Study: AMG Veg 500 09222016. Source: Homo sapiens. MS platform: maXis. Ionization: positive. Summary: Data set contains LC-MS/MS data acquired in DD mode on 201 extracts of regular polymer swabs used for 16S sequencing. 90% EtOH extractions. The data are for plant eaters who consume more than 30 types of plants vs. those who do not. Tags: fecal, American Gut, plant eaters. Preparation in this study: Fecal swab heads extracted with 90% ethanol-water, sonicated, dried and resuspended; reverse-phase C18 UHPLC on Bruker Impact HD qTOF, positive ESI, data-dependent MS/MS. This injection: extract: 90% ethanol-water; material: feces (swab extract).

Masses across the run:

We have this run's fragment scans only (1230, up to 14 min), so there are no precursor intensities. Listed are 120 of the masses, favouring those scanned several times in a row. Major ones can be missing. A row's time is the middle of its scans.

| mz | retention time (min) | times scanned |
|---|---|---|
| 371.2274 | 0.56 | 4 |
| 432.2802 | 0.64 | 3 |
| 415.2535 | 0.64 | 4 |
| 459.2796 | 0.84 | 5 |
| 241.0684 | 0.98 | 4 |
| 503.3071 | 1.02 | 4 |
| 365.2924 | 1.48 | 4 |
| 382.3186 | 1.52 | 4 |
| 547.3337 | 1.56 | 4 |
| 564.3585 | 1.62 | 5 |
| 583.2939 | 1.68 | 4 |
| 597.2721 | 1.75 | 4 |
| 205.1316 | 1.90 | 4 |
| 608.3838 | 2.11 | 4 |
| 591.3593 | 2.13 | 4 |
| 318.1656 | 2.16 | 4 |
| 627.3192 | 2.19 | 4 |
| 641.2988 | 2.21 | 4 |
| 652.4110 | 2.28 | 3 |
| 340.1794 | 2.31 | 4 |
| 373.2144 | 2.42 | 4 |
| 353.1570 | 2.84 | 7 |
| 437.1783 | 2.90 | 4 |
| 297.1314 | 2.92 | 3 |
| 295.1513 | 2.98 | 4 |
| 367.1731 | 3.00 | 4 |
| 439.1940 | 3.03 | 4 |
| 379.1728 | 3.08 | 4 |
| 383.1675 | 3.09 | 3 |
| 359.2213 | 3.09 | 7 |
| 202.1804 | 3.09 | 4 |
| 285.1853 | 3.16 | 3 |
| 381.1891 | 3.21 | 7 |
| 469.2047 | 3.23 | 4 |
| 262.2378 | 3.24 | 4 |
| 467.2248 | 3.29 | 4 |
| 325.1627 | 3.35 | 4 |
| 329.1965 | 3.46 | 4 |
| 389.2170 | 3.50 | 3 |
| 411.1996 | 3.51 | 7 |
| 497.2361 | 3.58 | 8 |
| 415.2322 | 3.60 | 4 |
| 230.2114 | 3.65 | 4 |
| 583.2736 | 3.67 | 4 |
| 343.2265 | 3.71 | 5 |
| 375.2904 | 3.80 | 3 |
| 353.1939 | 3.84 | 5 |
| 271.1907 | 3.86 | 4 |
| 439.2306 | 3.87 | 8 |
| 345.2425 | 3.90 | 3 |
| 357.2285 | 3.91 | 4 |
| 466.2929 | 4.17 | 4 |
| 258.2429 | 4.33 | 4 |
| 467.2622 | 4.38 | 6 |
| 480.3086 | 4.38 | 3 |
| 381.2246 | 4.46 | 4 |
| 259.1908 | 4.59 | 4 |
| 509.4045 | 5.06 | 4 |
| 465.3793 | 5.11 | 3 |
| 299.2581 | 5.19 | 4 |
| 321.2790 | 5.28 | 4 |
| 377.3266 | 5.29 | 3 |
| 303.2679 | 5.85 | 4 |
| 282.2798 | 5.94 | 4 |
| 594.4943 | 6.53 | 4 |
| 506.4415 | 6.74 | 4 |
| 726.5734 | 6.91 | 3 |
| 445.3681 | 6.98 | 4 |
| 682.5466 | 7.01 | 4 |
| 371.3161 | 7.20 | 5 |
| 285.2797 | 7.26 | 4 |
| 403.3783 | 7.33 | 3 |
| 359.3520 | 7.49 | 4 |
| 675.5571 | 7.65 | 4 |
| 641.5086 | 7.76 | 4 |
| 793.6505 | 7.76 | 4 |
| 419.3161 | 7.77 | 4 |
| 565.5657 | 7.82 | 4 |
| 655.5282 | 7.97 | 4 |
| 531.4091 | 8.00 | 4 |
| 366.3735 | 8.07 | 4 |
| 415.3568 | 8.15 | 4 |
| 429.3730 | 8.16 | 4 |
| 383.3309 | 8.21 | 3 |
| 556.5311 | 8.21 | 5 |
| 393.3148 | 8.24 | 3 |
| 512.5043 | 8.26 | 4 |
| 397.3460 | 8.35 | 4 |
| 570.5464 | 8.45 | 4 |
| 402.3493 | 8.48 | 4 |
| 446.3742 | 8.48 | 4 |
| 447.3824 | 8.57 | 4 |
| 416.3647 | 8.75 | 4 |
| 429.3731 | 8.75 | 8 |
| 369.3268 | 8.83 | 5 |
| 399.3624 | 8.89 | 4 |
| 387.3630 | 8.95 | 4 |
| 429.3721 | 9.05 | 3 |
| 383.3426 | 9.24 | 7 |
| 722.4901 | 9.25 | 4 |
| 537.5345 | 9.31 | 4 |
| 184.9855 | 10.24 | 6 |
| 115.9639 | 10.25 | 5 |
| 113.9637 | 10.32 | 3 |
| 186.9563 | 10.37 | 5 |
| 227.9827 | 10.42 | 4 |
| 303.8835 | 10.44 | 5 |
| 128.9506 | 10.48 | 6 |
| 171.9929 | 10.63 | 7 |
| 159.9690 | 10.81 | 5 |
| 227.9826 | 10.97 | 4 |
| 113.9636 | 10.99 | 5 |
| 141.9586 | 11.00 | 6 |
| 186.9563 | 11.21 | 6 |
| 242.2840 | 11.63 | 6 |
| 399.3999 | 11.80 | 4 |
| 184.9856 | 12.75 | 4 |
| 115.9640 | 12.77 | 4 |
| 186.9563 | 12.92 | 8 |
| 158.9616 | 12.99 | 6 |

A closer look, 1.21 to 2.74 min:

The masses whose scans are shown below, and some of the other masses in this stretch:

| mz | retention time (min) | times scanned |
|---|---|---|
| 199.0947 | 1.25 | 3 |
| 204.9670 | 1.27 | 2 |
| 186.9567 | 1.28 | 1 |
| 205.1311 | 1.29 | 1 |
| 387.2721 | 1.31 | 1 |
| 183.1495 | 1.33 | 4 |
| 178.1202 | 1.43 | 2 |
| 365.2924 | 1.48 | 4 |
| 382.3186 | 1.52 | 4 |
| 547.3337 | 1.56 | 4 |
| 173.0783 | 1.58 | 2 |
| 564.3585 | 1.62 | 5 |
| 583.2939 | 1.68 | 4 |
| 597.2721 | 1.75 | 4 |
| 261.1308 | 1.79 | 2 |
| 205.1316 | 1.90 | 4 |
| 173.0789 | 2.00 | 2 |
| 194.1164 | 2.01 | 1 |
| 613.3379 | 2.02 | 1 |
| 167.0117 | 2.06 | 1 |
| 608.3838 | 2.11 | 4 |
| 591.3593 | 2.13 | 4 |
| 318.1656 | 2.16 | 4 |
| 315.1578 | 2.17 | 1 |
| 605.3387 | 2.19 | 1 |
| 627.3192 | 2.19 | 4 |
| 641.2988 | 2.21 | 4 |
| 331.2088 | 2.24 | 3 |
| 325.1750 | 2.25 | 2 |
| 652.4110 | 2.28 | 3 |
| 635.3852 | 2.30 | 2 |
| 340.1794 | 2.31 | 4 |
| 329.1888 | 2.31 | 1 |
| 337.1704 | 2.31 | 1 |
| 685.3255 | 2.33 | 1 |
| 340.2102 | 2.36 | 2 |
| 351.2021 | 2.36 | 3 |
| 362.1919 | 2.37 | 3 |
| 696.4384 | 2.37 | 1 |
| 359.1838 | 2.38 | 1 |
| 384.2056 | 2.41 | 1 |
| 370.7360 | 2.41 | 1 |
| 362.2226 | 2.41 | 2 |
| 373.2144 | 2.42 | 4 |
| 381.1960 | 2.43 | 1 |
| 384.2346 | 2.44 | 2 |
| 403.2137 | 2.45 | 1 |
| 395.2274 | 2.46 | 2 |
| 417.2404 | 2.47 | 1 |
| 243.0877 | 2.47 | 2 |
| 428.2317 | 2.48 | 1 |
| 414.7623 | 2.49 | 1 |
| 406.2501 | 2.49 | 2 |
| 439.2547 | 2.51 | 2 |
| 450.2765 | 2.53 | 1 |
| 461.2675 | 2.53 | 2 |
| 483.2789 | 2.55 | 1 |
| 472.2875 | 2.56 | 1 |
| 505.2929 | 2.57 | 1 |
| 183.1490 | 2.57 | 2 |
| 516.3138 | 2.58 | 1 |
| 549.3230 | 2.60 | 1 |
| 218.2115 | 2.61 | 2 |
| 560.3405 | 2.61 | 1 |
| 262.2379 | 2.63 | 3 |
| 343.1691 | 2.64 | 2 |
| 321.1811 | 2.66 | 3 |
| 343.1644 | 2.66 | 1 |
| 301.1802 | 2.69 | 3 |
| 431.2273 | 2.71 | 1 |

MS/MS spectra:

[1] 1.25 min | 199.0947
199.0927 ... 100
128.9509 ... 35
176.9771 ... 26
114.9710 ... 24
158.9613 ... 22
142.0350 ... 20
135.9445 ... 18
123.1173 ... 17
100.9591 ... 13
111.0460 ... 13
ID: No confident match or formula.

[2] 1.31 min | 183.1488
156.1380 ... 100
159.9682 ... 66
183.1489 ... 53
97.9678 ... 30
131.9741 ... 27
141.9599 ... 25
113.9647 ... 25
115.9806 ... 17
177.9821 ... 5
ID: Ion C10H19N2O+, likely [M+H]+ of C10H18N2O; structure open. Some main peaks are unassigned, so the spectrum may be mixed.

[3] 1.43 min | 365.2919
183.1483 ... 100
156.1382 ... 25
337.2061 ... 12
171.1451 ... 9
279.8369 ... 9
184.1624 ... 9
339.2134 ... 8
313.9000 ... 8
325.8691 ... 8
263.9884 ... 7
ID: Composition C20H37N4O2+; not identified further. A better scan would help confirm this. Confidence 0.91.

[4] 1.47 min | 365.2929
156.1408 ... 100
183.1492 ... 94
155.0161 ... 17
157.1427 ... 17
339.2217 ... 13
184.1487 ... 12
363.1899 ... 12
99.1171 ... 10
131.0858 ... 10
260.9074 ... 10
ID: The ion at 183.1492 would be the monomer if this is a proton-bound dimer. Low-mass fragments fit 131.0858 C10H11+, 99.1171 C7H15+.

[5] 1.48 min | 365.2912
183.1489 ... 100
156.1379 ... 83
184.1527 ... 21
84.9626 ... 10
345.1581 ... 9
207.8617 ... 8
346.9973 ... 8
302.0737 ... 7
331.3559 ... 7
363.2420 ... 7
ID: Ion formula probably C20H37N4O2+. This ion alone may not settle the call. Confidence 0.63.

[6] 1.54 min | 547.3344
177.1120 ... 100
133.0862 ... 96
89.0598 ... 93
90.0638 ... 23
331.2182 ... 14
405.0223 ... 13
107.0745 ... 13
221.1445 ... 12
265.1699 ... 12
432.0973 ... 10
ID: Fragment formulas: 177.1120 C8H17O4+, 133.0862 C6H13O3+, 89.0598 C4H9O2+. Likely dodecaethylene glycol, OCCOCCOCCOCCOCCOCCOCCOCCOCCOCCOCCOCCO (C24H50O13, [M+H]+). Confidence 0.82. Likely class: Organooxygen compounds.
Possible structures for C24H50O13 [M+H]+ (probability):
- dodecaethylene glycol, OCCOCCOCCOCCOCCOCCOCCOCCOCCOCCOCCOCCO (82%)
- other (18%)

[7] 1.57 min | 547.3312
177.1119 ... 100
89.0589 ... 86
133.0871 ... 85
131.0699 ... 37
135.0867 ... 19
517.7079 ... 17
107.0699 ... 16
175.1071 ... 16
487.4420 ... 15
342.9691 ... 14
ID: Fragment formulas: 177.1119 C8H17O4+, 131.0699 C6H11O3+, 107.0699 C4H11O3+, 89.0589 C4H9O2+. Likely dodecaethylene glycol, OCCOCCOCCOCCOCCOCCOCCOCCOCCOCCOCCOCCO (C24H50O13, [M+H]+).

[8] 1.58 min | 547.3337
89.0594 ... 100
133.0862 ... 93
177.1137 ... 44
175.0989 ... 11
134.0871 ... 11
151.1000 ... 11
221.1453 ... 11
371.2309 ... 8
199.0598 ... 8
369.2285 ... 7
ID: Fragment formulas: 199.0598 C9H11O5+, 133.0862 C6H13O3+, 89.0594 C4H9O2+. Likely dodecaethylene glycol, OCCOCCOCCOCCOCCOCCOCCOCCOCCOCCOCCOCCO (C24H50O13, [M+H]+). Confidence 0.82. Likely class: Organooxygen compounds.
Possible structures for C24H50O13 [M+H]+ (probability):
- dodecaethylene glycol, OCCOCCOCCOCCOCCOCCOCCOCCOCCOCCOCCOCCO (82%)
- OCCOCCOCCOCCOCCOCCCCOCCOCCOCCOCCOCCOO (5%)
- other (13%)

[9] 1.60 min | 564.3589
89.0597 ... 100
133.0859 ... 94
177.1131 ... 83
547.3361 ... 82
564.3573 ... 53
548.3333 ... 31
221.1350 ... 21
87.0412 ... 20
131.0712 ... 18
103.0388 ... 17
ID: Comes out with scan 6, and together they fit one molecule, C24H50O13, as [M+H]+ there and [M+NH4]+ here. Likely dodecaethylene glycol, OCCOCCOCCOCCOCCOCCOCCOCCOCCOCCOCCOCCO (C24H50O13, [M+NH4]+). A better scan would help confirm this. Confidence 0.79.
Possible structures for C24H50O13 [M+NH4]+ (probability):
- dodecaethylene glycol, OCCOCCOCCOCCOCCOCCOCCOCCOCCOCCOCCOCCO (79%)
- other (21%)

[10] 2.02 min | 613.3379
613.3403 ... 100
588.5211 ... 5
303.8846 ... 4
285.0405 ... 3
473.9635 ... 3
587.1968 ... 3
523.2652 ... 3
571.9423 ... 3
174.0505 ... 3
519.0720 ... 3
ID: Ion formula probably C26H54NaO14+. This ion alone may not settle the call.

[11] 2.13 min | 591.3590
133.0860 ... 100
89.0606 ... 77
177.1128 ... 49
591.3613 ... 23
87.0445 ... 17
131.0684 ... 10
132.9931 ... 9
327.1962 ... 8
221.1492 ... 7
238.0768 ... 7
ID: Likely HO-PEG13-OH, OCCOCCOCCOCCOCCOCCOCCOCCOCCOCCOCCOCCOCCO (C26H54O14, [M+H]+). Confidence 0.79. Likely class: Organooxygen compounds. A better scan would help confirm this.
Possible structures for C26H54O14 [M+H]+ (probability):
- HO-PEG13-OH, OCCOCCOCCOCCOCCOCCOCCOCCOCCOCCOCCOCCOCCO (79%)
- other (21%)

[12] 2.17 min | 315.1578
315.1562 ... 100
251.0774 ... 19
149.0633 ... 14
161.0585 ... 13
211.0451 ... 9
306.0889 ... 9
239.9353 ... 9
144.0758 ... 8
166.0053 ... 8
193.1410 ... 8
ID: Low-mass fragments fit 144.0758 C5H10N3O2+.

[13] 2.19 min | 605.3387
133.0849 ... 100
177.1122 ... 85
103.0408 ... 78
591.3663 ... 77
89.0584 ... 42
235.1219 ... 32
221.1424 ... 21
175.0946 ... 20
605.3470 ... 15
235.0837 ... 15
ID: Not annotated.

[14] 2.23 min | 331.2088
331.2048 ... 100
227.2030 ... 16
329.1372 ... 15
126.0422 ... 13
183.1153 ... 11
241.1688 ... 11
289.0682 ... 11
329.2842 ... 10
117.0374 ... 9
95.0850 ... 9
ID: Low-mass fragments fit 95.0850 C7H11+.

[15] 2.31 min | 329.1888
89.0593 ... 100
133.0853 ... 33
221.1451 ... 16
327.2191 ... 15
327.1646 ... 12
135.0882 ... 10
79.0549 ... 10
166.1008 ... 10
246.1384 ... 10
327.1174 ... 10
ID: Low-mass fragments fit 89.0593 C4H9O2+, 79.0549 C6H7+. Often a marker: 89.0593 (polyethylene glycol unit); isomers are possible.

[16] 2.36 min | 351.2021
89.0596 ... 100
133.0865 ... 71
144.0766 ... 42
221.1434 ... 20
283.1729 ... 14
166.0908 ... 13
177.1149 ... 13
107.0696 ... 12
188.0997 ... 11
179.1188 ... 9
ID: Formula candidates: C17H27N4O4+ 0.14. Low-mass fragments fit 144.0766 C5H10N3O2+, 133.0865 C6H13O3+, 107.0696 C4H11O3+, 89.0596 C4H9O2+. Often a marker: 133.0865 (polyethylene glycol unit), 89.0596 (polyethylene glycol unit); isomers are possible.

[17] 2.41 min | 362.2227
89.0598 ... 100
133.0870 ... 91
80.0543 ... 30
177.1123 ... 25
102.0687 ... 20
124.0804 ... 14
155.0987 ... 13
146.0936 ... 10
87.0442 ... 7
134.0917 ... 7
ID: Low-mass fragments fit 89.0598 C4H9O2+, 87.0442 C4H7O2+. Often a marker: 89.0598 (polyethylene glycol unit); isomers are possible.

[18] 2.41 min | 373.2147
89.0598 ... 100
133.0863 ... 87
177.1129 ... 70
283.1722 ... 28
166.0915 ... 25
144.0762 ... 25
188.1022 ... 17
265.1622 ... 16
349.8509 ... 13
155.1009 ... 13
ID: Low-mass fragments fit 144.0762 C5H10N3O2+, 133.0863 C6H13O3+, 89.0598 C4H9O2+. Often a marker: 133.0863 (polyethylene glycol unit), 89.0598 (polyethylene glycol unit); isomers are possible.

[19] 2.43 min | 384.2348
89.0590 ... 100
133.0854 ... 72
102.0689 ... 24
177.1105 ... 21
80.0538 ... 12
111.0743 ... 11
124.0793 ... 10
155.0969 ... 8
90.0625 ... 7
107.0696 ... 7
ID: Low-mass fragments fit 107.0696 C4H11O3+, 89.0590 C4H9O2+. Often a marker: 89.0590 (polyethylene glycol unit); isomers are possible.

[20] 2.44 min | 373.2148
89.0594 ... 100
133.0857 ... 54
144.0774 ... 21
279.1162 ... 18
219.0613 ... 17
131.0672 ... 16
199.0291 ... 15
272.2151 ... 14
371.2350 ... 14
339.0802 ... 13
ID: Low-mass fragments fit 89.0594 C4H9O2+. Often a marker: 89.0594 (polyethylene glycol unit); isomers are possible.

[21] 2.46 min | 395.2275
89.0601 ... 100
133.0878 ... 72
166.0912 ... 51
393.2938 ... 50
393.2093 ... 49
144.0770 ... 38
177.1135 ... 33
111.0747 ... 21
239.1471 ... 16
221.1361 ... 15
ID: Ion formula probably C18H35O9+. A better scan would help confirm this.

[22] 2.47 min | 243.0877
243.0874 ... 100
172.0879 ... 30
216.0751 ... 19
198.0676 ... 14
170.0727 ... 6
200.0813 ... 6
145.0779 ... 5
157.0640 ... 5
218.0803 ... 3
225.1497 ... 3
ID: Precursor loses HNCO to 200.0813.

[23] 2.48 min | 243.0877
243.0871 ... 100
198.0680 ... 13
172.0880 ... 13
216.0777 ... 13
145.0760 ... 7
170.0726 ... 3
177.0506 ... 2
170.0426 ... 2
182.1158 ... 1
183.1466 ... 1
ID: Precursor loses HCN to 216.0777. Low-mass fragments fit 145.0760 C9H9N2+.

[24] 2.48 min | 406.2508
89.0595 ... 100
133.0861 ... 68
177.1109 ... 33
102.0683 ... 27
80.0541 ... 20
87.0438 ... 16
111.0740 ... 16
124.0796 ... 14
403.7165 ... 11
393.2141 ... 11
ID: Low-mass fragments fit 133.0861 C6H13O3+, 89.0595 C4H9O2+, 87.0438 C4H7O2+. Often a marker: 133.0861 (polyethylene glycol unit), 89.0595 (polyethylene glycol unit); isomers are possible.

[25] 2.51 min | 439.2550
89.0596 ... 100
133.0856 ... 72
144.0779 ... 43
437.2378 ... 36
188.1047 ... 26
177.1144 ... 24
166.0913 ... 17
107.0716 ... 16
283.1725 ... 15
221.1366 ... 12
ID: Low-mass fragments fit 89.0596 C4H9O2+. Often a marker: 89.0596 (polyethylene glycol unit); isomers are possible.

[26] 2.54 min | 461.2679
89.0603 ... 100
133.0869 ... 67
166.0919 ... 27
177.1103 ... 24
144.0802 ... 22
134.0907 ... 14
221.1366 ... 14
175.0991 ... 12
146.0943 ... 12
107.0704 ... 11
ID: Low-mass fragments fit 144.0802 C10H10N+, 133.0869 C6H13O3+, 107.0704 C4H11O3+, 89.0603 C4H9O2+. Often a marker: 133.0869 (polyethylene glycol unit), 89.0603 (polyethylene glycol unit); isomers are possible.

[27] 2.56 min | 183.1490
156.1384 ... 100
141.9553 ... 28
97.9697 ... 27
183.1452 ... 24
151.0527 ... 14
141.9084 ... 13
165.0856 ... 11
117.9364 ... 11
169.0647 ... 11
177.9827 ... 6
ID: Ion formula probably C10H19N2O+.

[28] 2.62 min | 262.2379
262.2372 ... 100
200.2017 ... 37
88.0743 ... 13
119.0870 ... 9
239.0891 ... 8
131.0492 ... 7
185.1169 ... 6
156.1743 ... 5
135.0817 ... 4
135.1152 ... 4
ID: Assigned product ions: 200.2017 C12H26NO+, 156.1743 C10H22N+. Ion formula probably C14H32NO3+.

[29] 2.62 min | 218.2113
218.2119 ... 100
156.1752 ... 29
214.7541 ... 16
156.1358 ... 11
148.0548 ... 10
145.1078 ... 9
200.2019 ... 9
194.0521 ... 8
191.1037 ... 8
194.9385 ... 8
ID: Assigned product ions: 200.2019 C12H26NO+, 156.1752 C10H22N+. Ion formula probably C12H28NO2+.

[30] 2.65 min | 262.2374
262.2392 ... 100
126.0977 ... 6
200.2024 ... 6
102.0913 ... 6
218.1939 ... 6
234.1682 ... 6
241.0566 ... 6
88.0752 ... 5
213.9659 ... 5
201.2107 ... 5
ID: Composition C14H32NO3+; not identified further. A better scan would help confirm this.

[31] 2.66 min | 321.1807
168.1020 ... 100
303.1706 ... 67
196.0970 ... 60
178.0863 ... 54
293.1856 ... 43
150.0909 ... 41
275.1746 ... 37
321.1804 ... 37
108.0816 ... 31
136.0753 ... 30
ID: Assigned ions: 303.1706 C17H23N2O3+, 293.1856 C16H25N2O3+, 196.0970 C10H14NO3+, 178.0863 C10H12NO2+, 168.1020 C9H14NO2+, 150.0909 C9H12NO+. Ion C17H25N2O4+, likely [M+H]+ of C17H24N2O4; structure open. Confidence 0.91.

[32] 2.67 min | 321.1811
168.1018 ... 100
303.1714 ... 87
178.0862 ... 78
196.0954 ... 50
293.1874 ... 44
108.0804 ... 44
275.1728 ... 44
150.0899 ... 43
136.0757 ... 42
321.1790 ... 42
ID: Fragments: 303.1714 C17H23N2O3+, 293.1874 C16H25N2O3+, 178.0862 C10H12NO2+, 168.1018 C9H14NO2+. Ion C17H25N2O4+, likely [M+H]+ of C17H24N2O4; structure open. Confidence 0.89.

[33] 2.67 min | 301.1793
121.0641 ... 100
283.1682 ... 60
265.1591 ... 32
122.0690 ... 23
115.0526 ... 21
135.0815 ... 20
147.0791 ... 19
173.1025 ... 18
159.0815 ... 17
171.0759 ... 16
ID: Fragments: 283.1682 C19H23O2+, 265.1591 C19H21O+, 159.0815 C11H11O+, 121.0641 C8H9O+. Composition C19H25O3+; not identified further. Confidence 1.00.
Possible structures for C19H24O3 [M+H]+ (probability):
- Testolactone, CC12CCC3C(CCC4=CC(=O)C=CC43C)C1CCC(=O)O2 (26%)
- 9alpha-hydroxyandrosta-1,4-diene-3,17-dione, CC12CCC3(O)C(CCC4=CC(=O)C=CC43C)C1CCC2=O (18%)
- CC12C=CC(=O)C=C1CCC1C2C(O)CC2(C)C(=O)CCC12 (11%)
- adrenosterone, CC12CC(=O)C3C(CCC4=CC(=O)CCC43C)C1CCC2=O (6%)
- other (39%)

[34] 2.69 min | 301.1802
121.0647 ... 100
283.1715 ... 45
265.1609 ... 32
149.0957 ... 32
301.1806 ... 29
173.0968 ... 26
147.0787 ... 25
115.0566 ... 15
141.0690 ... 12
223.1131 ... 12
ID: Composition C19H25O3+; not identified further. A better scan would help confirm this.

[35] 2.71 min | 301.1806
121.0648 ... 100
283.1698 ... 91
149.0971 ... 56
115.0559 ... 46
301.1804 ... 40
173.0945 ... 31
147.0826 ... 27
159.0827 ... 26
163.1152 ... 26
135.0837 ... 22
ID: Fragment formulas: 283.1698 C19H23O2+, 121.0648 C8H9O+. Composition C19H25O3+; not identified further.

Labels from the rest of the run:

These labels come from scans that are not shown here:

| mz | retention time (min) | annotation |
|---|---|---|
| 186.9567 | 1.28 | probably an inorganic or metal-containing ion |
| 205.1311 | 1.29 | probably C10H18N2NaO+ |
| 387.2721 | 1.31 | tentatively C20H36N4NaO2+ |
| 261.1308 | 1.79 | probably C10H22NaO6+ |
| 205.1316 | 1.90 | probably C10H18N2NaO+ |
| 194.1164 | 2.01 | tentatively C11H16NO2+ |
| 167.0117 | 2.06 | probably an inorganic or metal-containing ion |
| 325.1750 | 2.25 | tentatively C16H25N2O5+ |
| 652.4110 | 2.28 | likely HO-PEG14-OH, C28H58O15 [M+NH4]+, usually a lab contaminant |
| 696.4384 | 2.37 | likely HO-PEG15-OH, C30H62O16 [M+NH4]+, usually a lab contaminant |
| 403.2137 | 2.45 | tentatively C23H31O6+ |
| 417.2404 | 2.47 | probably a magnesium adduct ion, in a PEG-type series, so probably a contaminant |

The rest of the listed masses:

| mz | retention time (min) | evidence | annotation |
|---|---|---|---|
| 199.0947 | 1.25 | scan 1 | unlabelled |
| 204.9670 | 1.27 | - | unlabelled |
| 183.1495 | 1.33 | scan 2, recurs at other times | probably C10H18N2O [M+H]+ (the spectrum may be mixed) (perhaps background, or a peak's tail) |
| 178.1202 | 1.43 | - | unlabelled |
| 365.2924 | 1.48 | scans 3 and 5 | probably C20H37N4O2+ |
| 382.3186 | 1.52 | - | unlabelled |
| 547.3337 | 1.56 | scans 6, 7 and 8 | likely dodecaethylene glycol, C24H50O13 [M+H]+, usually a lab contaminant |
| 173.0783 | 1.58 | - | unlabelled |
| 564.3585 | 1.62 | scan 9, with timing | probably [M+NH4]+ of the molecule that gives 547.3337 (likely dodecaethylene glycol), usually a lab contaminant |
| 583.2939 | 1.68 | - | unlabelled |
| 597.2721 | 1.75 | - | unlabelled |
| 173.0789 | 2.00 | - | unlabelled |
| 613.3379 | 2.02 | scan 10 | tentatively C26H54NaO14+ |
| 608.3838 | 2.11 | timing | probably [M+NH4]+ of the molecule that gives 591.3593 (likely HO-PEG13-OH), usually a lab contaminant |
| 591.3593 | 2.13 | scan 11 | likely HO-PEG13-OH, C26H54O14 [M+H]+, usually a lab contaminant |
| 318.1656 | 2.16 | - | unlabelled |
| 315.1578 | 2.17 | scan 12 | unlabelled |
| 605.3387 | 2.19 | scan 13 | unlabelled |
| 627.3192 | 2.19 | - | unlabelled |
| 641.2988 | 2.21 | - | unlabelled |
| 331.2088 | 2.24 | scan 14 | unlabelled |
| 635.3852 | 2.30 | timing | probably [M+H]+ of the molecule that gives 652.4110 (likely HO-PEG14-OH), usually a lab contaminant |
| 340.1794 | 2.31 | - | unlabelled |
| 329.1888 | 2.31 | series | likely a PEG-type polymer or detergent, in a series 44.026 Da apart in neutral mass |
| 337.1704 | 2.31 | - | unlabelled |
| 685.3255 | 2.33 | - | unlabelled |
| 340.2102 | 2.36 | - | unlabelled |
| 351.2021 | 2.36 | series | likely a PEG-type polymer or detergent, in a series 44.026 Da apart in neutral mass |
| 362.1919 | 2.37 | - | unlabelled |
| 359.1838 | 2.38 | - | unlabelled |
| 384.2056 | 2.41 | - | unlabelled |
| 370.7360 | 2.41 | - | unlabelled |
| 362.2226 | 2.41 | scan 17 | unlabelled |
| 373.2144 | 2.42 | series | likely a PEG-type polymer or detergent, in a series 44.026 Da apart in neutral mass |
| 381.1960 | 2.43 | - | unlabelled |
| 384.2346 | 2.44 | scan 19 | unlabelled |
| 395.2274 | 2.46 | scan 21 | tentatively C18H35O9+, in a PEG-type series, so probably a contaminant |
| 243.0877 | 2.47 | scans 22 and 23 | unlabelled |
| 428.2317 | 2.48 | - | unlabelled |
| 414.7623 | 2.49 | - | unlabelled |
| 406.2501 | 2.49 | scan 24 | unlabelled |
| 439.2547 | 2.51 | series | likely a PEG-type polymer or detergent, in a series 44.026 Da apart in neutral mass |
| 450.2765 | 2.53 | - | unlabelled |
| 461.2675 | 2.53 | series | likely a PEG-type polymer or detergent, in a series 44.026 Da apart in neutral mass |
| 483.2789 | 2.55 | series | likely a PEG-type polymer or detergent, in a series 44.026 Da apart in neutral mass |
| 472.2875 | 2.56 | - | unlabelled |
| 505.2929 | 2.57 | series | likely a PEG-type polymer or detergent, in a series 44.026 Da apart in neutral mass |
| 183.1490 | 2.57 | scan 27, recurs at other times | tentatively C10H19N2O+ (perhaps background, or a peak's tail) |
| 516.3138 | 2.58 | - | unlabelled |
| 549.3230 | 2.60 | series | likely a PEG-type polymer or detergent, in a series 44.026 Da apart in neutral mass |
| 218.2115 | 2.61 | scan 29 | tentatively C12H28NO2+ |
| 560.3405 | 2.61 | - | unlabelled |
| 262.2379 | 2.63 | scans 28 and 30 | tentatively C14H32NO3+ |
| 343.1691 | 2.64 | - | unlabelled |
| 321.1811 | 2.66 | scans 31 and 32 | probably C17H24N2O4 [M+H]+ |
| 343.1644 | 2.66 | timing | probably [M+Na]+ of the molecule that gives 321.1811 (C17H24N2O4) |
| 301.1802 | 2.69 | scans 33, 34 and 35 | C19H25O3+ |
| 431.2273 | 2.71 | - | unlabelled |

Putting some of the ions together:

- At 1.56 min, 2 masses probably come from one molecule, likely dodecaethylene glycol (C24H50O13), usually a lab contaminant: 547.3337 [M+H]+ and 564.3585 [M+NH4]+.
- At 2.13 min, 2 masses probably come from one molecule, likely HO-PEG13-OH (C26H54O14), usually a lab contaminant: 591.3593 [M+H]+ and 608.3838 [M+NH4]+.
- At 2.28 min, 2 masses probably come from one molecule, likely HO-PEG14-OH (C28H58O15), usually a lab contaminant: 652.4110 [M+NH4]+ and 635.3852 [M+H]+.
- At 2.66 min, 2 masses probably come from one molecule, C17H24N2O4: 321.1811 [M+H]+ and 343.1644 [M+Na]+.